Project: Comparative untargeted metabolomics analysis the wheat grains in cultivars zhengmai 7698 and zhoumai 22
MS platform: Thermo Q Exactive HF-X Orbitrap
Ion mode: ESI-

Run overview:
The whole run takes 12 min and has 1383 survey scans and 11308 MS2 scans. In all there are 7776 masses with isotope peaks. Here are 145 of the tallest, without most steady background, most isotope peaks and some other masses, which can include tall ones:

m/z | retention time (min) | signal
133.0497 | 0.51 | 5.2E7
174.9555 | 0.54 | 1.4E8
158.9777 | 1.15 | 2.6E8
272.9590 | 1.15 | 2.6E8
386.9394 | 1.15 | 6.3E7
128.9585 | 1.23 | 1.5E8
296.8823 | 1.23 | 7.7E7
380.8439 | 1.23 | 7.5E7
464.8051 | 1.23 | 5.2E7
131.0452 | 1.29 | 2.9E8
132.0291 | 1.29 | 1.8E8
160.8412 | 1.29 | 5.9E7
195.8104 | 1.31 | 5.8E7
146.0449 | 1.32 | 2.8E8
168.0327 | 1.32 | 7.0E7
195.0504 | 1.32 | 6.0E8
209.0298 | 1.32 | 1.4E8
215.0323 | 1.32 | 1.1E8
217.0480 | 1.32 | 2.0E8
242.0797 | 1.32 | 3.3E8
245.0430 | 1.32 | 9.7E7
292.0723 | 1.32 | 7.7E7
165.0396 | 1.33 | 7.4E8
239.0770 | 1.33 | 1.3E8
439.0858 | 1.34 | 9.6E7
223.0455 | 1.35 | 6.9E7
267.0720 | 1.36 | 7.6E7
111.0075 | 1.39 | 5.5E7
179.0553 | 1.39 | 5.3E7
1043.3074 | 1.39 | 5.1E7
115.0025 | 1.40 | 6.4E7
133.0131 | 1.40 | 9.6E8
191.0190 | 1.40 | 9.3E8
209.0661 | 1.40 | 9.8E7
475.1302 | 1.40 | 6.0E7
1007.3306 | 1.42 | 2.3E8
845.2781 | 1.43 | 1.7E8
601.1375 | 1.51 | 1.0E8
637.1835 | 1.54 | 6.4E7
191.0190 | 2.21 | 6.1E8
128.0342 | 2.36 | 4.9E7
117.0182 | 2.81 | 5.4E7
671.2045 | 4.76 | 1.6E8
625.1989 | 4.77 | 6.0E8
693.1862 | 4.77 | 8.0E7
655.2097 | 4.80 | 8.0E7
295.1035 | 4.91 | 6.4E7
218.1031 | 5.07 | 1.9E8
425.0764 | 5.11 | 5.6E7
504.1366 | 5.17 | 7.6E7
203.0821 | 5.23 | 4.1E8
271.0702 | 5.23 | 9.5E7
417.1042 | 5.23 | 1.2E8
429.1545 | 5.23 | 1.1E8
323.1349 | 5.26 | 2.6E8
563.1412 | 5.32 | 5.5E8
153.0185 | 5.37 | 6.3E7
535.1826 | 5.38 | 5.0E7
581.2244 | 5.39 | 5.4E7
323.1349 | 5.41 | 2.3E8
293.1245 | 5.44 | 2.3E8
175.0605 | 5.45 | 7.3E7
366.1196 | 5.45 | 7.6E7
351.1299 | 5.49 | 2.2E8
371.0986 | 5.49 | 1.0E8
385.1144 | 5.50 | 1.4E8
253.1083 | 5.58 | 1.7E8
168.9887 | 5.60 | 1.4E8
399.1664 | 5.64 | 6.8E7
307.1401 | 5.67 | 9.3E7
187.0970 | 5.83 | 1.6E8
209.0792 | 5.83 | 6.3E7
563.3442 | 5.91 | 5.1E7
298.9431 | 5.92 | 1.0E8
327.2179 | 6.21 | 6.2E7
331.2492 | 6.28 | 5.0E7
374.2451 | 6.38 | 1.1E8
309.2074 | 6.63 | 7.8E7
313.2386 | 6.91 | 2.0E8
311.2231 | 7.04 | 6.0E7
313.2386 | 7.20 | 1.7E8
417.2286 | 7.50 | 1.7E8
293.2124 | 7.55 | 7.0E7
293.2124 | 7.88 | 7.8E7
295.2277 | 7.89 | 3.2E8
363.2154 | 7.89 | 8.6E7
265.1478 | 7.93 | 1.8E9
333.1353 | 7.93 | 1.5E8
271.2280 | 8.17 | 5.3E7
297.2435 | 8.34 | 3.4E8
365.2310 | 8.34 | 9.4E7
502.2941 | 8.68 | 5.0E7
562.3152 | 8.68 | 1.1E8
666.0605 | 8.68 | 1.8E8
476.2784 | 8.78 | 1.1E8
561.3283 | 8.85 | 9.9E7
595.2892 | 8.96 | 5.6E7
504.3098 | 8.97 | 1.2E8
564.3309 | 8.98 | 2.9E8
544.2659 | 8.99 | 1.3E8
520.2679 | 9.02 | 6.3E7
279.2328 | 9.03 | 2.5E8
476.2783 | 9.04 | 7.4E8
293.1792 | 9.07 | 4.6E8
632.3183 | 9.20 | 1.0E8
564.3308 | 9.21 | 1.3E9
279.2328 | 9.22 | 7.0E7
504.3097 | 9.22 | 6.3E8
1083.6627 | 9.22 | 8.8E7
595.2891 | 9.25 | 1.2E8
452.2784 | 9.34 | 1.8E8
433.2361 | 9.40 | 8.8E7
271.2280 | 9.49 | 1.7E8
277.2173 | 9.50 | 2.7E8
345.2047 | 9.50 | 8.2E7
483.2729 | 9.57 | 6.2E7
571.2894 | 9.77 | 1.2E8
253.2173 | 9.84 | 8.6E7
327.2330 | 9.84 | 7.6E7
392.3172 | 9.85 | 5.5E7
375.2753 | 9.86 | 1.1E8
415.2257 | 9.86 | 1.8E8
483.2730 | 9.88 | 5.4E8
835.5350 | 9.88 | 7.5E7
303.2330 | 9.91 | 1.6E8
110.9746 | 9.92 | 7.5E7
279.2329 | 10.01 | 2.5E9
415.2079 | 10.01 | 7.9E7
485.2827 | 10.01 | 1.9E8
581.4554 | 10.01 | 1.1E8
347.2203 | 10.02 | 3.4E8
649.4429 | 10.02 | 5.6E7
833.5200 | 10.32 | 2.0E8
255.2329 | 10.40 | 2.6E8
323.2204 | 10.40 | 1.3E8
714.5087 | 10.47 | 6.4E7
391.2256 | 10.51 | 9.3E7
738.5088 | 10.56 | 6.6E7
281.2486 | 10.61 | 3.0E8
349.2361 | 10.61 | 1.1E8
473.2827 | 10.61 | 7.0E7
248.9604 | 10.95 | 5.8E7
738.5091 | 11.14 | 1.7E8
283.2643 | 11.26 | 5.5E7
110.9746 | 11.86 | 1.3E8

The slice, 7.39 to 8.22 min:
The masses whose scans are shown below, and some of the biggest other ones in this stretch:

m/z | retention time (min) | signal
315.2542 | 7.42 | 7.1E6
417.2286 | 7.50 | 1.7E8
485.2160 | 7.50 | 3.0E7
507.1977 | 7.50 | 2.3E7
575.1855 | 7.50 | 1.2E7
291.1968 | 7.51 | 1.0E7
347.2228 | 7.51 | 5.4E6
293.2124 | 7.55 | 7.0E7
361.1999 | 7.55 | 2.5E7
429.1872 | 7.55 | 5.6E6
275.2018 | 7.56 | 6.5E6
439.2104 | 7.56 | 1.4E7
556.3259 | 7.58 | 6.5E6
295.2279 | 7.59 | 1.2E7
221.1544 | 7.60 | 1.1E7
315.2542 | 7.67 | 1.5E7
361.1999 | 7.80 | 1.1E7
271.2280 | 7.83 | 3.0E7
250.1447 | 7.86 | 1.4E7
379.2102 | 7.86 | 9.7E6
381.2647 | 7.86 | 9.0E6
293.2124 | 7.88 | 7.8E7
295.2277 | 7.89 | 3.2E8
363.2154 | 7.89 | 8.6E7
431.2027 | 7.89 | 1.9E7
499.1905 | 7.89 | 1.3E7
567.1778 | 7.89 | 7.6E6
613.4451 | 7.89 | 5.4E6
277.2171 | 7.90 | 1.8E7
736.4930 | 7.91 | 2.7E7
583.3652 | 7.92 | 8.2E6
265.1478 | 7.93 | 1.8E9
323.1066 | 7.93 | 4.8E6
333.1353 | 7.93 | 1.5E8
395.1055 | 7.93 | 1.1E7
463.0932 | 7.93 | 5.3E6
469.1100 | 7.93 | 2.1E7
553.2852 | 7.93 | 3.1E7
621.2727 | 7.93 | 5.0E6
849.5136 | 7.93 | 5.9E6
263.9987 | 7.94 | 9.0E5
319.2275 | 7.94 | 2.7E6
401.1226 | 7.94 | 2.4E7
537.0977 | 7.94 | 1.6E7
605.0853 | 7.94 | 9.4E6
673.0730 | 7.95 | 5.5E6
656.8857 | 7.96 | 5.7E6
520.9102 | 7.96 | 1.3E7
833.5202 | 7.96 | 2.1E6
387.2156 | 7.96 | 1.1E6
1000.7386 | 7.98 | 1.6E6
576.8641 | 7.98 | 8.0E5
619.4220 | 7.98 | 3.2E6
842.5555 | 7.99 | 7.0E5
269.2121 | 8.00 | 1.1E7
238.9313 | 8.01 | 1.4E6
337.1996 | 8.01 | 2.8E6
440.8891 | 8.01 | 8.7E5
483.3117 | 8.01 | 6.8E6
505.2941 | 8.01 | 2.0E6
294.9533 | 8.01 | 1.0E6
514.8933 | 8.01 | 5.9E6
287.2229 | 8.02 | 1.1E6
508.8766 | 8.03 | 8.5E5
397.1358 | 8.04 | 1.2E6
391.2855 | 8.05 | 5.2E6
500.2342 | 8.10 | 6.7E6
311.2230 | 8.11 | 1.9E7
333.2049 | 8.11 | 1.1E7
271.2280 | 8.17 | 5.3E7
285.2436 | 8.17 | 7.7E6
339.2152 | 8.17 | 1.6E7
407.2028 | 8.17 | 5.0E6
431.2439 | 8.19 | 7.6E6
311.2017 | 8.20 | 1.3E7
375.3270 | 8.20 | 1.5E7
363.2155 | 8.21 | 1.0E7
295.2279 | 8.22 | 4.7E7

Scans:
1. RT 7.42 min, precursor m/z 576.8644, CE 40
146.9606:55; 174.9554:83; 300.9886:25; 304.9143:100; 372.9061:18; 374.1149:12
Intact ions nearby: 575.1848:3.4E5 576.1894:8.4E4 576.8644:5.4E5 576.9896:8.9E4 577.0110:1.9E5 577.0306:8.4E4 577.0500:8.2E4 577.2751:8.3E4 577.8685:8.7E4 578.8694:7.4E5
Reads as inorganic or metal-containing ion. Estimated probability 0.80. The spectrum may be mixed.

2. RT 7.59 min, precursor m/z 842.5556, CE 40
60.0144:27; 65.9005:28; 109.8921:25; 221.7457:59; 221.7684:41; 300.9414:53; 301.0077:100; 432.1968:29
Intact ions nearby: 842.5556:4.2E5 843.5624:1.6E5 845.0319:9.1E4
Ion formula probably C45H81NO11P-.

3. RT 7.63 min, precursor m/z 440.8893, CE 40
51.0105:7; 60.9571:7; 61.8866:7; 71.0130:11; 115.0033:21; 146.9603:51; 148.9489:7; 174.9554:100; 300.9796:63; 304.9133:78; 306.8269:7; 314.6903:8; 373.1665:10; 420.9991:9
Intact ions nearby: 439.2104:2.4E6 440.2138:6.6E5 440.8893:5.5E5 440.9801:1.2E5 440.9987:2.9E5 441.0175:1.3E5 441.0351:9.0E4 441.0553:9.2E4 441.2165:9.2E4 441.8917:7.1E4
No confident formula. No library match. The spectrum may be mixed.

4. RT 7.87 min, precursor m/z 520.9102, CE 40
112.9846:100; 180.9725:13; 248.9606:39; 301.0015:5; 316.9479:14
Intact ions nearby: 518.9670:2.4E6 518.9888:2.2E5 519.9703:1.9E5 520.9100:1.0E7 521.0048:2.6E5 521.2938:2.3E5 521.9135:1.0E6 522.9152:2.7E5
Reads as inorganic or metal-containing ion. Estimated probability 0.80.

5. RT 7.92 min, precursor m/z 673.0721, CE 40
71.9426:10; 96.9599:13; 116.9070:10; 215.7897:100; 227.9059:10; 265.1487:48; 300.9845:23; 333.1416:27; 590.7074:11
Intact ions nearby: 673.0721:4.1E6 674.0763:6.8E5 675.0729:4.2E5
Reads as inorganic or metal-containing ion. Estimated probability 0.65.

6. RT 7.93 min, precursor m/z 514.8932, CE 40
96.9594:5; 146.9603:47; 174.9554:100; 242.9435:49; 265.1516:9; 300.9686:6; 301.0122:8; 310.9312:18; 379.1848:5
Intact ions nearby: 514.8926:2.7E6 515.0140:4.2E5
Reads as inorganic or metal-containing ion. This scan alone may not settle the call. Estimated probability 0.78.

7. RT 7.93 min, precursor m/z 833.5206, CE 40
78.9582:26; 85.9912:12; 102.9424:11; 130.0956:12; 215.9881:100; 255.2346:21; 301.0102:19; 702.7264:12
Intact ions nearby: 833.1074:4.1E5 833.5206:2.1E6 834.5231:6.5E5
Ion formula probably C43H78O13P-. This scan alone may not settle the call. Much of the strong signal is not assigned to this ion.

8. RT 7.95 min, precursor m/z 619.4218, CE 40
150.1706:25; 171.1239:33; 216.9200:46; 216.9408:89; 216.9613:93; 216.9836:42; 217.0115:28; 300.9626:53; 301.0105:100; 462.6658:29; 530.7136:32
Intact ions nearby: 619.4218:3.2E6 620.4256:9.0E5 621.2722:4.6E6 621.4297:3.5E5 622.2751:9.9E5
Ion formula probably C36H59O8-. This scan alone may not settle the call. Much of the strong signal is not assigned to this ion.

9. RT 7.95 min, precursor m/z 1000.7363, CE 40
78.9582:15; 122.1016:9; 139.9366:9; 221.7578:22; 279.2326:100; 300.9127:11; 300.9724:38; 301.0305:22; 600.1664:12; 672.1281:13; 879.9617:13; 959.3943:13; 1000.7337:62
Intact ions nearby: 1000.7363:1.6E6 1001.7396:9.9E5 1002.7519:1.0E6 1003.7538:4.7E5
Ion formula probably C59H103NO9P-. This scan alone may not settle the call.

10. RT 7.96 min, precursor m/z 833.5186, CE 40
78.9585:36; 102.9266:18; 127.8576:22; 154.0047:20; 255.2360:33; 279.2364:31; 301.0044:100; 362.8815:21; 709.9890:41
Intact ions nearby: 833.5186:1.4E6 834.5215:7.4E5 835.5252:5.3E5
Tentatively the lipid PI 34:2 (C43H79O13P, [M-H]-). Much of the strong signal is not assigned to this ion.

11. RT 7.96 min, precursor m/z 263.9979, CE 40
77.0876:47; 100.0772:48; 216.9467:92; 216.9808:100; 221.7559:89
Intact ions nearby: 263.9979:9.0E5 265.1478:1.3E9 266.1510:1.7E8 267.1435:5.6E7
Reads as inorganic or metal-containing ion. Estimated probability 0.65.

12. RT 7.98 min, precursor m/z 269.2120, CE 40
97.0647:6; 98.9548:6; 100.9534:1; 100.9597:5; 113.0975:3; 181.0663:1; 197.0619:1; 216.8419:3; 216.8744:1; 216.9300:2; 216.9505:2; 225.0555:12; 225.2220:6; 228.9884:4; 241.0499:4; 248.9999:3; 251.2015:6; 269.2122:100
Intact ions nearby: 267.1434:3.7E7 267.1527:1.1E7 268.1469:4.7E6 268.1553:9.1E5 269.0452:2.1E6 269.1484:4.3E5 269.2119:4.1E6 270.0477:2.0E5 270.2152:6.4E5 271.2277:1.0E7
No confident formula. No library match.

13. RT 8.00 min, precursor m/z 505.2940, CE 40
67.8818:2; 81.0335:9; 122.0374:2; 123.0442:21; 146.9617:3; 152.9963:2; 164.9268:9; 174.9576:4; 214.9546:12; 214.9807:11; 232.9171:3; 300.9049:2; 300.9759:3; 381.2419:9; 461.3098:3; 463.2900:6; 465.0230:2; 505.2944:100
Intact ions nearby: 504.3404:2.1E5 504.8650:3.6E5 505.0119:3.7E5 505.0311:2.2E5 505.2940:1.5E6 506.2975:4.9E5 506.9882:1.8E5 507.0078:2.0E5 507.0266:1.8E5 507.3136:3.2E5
No confident formula. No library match.

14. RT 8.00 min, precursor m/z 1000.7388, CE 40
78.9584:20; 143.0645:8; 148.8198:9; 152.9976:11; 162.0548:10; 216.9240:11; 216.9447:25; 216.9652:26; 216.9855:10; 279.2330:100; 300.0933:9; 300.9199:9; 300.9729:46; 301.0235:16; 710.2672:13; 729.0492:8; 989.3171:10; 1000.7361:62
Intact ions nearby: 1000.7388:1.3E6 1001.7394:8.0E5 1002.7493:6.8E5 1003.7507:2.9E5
Ion formula probably C59H103NO9P-.

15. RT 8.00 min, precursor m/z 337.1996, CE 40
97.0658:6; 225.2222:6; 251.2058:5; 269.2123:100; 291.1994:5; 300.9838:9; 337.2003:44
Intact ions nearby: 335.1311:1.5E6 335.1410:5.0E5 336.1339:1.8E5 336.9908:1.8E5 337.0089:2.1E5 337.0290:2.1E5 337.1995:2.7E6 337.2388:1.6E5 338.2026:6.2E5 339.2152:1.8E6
The ion is C17H30NaO5-. This ion alone may not settle the call.

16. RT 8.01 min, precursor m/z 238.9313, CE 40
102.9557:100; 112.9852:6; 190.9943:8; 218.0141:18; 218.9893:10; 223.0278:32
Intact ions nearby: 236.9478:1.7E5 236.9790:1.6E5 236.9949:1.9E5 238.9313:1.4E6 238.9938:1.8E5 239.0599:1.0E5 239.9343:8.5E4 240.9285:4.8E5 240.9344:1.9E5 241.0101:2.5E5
Reads as salt cluster ion (C3H3O6ClNa3-). Estimated probability 0.93.

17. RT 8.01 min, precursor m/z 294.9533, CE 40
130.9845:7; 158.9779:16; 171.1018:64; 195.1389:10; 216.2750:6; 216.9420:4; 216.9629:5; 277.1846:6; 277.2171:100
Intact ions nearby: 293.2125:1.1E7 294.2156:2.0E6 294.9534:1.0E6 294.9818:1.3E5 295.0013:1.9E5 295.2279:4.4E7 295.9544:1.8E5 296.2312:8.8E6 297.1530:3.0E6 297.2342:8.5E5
Reads as inorganic or metal-containing ion. This scan alone may not settle the call. Estimated probability 0.78. The spectrum may be mixed.

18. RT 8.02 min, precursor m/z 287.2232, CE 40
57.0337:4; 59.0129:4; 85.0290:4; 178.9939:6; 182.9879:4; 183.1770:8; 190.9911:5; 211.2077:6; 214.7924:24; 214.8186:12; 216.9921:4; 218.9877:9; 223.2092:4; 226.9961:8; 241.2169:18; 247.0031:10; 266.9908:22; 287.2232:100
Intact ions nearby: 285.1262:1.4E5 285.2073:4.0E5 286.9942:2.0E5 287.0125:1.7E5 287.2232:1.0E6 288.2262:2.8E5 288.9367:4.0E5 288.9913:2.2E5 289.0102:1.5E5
Mass differences fit CH2O2 to 241.2169. No confident formula. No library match.

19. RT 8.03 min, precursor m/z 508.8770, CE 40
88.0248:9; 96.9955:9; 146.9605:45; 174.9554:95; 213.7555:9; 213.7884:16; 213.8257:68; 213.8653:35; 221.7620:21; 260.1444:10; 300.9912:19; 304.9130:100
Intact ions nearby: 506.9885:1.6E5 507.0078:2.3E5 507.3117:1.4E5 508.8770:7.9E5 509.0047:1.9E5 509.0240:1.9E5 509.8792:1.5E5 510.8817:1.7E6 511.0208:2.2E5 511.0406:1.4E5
Reads as inorganic or metal-containing ion. Estimated probability 0.80.

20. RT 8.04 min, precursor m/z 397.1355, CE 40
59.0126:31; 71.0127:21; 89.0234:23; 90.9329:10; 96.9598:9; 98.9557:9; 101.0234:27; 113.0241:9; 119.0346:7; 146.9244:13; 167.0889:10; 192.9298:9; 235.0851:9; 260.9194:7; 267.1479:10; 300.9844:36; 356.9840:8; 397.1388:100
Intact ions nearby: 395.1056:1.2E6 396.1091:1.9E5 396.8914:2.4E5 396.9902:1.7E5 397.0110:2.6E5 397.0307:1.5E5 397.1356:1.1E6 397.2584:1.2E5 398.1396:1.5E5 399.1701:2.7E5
No confident formula. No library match.

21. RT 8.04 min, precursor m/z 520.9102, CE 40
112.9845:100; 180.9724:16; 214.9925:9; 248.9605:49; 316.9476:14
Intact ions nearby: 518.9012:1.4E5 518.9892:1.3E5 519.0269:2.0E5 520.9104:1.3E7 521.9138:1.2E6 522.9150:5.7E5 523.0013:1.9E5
Reads as inorganic or metal-containing ion. Estimated probability 0.80.

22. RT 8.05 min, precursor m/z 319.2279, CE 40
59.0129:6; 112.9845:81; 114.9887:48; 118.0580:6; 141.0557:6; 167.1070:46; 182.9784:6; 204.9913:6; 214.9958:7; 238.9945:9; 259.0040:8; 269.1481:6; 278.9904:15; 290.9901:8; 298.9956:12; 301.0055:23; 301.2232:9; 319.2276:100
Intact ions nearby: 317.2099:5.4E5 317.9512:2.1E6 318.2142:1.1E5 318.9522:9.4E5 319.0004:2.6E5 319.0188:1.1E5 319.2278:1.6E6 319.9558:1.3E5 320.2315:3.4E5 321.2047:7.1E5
Likely formula C20H32O3 ([M-H]-, ion C20H31O3-).

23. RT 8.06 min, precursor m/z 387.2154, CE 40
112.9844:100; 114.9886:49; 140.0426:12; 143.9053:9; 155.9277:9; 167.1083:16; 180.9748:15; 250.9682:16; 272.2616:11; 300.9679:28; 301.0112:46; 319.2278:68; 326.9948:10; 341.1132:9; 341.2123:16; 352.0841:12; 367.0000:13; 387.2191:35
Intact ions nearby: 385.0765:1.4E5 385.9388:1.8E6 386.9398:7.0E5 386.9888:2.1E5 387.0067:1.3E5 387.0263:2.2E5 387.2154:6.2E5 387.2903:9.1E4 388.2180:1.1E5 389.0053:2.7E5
Elutes with scan 22, and the two masses fit one molecule, C20H32O3, as [M-H]- there and [M-H+HCOONa]- here. That would make the ion C21H32NaO5-.

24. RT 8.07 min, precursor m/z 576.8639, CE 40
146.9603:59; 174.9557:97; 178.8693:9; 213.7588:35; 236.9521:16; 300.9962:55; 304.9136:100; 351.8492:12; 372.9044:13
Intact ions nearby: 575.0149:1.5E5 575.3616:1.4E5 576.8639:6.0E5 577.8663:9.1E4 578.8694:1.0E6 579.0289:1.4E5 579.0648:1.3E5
Reads as inorganic or metal-containing ion. Estimated probability 0.80.

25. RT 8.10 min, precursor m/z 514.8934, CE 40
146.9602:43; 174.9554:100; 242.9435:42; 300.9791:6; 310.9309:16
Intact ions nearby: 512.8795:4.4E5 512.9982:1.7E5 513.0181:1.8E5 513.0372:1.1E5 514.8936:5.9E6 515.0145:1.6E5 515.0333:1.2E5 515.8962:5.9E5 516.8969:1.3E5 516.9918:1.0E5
Reads as inorganic or metal-containing ion. This scan alone may not settle the call. Estimated probability 0.78.

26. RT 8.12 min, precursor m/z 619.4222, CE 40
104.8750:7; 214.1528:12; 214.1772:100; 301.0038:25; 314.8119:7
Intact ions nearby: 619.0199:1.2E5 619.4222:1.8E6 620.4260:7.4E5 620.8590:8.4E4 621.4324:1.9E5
Ion formula probably C36H59O8-. This scan alone may not settle the call. Much of the strong signal is not assigned to this ion.

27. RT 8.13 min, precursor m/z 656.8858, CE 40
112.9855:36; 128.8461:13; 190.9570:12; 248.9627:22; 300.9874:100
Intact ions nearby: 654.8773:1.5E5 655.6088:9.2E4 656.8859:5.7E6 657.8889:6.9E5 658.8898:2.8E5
Reads as inorganic or metal-containing ion. Estimated probability 0.65.

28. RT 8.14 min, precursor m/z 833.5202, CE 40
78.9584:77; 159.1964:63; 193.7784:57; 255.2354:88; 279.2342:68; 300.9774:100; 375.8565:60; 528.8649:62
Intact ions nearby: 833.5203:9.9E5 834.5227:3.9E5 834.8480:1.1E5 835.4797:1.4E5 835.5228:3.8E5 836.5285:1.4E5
Ion formula probably C43H78O13P-.

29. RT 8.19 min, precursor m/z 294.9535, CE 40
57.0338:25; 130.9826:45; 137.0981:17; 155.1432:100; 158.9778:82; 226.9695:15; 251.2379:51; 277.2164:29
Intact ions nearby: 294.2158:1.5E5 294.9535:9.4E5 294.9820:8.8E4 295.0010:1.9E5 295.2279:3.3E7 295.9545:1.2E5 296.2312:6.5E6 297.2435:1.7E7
Reads as inorganic or metal-containing ion. This scan alone may not settle the call. Estimated probability 0.78. The spectrum may be mixed.

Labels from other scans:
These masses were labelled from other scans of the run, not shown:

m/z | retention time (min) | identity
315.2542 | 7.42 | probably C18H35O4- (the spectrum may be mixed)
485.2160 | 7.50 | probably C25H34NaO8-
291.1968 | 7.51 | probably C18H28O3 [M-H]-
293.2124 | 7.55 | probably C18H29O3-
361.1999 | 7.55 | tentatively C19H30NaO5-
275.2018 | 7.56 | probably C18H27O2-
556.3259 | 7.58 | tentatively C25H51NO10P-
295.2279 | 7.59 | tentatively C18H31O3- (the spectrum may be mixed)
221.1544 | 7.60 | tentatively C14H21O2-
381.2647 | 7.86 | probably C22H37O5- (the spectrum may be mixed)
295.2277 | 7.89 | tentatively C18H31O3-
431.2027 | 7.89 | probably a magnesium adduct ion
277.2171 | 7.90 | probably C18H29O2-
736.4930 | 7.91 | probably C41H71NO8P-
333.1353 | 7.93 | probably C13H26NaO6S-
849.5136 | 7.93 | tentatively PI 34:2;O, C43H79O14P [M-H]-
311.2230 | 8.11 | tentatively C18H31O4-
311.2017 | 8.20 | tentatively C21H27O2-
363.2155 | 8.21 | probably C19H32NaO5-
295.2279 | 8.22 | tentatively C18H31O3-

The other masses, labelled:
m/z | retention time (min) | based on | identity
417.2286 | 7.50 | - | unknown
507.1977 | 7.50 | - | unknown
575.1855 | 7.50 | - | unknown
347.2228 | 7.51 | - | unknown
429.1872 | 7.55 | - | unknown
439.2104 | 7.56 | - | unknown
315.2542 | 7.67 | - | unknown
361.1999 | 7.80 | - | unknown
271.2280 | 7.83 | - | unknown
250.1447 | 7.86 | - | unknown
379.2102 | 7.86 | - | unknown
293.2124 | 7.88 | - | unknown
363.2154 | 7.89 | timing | probably [M-H+HCOONa]- of the molecule that gives 295.2277 (tentatively C18H32O3)
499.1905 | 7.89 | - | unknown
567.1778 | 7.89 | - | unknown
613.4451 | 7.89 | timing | probably [2M+Na-2H]- of the molecule that gives 295.2277 (tentatively C18H32O3)
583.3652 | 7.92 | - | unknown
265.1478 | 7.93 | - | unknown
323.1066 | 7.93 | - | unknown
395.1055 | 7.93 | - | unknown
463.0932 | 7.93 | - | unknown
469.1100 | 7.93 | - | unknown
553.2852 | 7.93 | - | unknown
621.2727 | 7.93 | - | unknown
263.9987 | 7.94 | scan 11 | probably an inorganic or metal-containing ion
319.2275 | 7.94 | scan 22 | probably C20H32O3 [M-H]-
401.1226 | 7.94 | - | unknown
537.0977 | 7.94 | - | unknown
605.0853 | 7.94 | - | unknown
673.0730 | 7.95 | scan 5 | probably an inorganic or metal-containing ion
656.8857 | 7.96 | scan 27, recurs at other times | probably an inorganic or metal-containing ion (perhaps background, or a peak's tail)
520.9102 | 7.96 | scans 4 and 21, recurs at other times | probably an inorganic or metal-containing ion (perhaps background, or a peak's tail)
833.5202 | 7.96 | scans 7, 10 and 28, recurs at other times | tentatively PI 34:2, C43H79O13P [M-H]- (the spectrum may be mixed) (perhaps background, or a peak's tail)
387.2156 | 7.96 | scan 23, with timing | probably [M-H+HCOONa]- of the molecule that gives 319.2275 (C20H32O3)
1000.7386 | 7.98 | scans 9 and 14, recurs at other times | tentatively C59H103NO9P- (perhaps background, or a peak's tail)
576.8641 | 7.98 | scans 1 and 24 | probably an inorganic or metal-containing ion
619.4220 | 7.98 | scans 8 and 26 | tentatively C36H59O8- (the spectrum may be mixed)
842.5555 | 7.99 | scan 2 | tentatively C45H81NO11P-
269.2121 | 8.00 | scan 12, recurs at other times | unknown (perhaps background, or a peak's tail)
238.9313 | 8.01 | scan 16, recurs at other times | probably a salt cluster ion (perhaps background, or a peak's tail)
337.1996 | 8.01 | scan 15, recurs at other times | probably C17H30NaO5- (perhaps background, or a peak's tail)
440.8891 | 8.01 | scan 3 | unknown
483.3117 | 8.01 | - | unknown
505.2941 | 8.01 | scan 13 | unknown
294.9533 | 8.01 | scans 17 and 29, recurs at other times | probably an inorganic or metal-containing ion (perhaps background, or a peak's tail)
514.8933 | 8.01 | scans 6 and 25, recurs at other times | probably an inorganic or metal-containing ion (perhaps background, or a peak's tail)
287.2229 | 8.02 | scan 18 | unknown
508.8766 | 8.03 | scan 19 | probably an inorganic or metal-containing ion
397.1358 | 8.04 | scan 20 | unknown
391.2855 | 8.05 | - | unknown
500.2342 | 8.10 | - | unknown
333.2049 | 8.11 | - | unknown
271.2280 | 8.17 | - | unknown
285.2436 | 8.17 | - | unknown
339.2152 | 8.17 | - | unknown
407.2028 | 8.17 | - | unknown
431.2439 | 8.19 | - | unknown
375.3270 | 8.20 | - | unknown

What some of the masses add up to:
- At 7.89 min, 3 masses probably come from one molecule, C18H32O3: 295.2277 [M-H]-, 363.2154 [M-H+HCOONa]- and 613.4451 [2M+Na-2H]-.
- At 7.94 min, 2 masses probably come from one molecule, C20H32O3: 319.2275 [M-H]- and 387.2156 [M-H+HCOONa]-.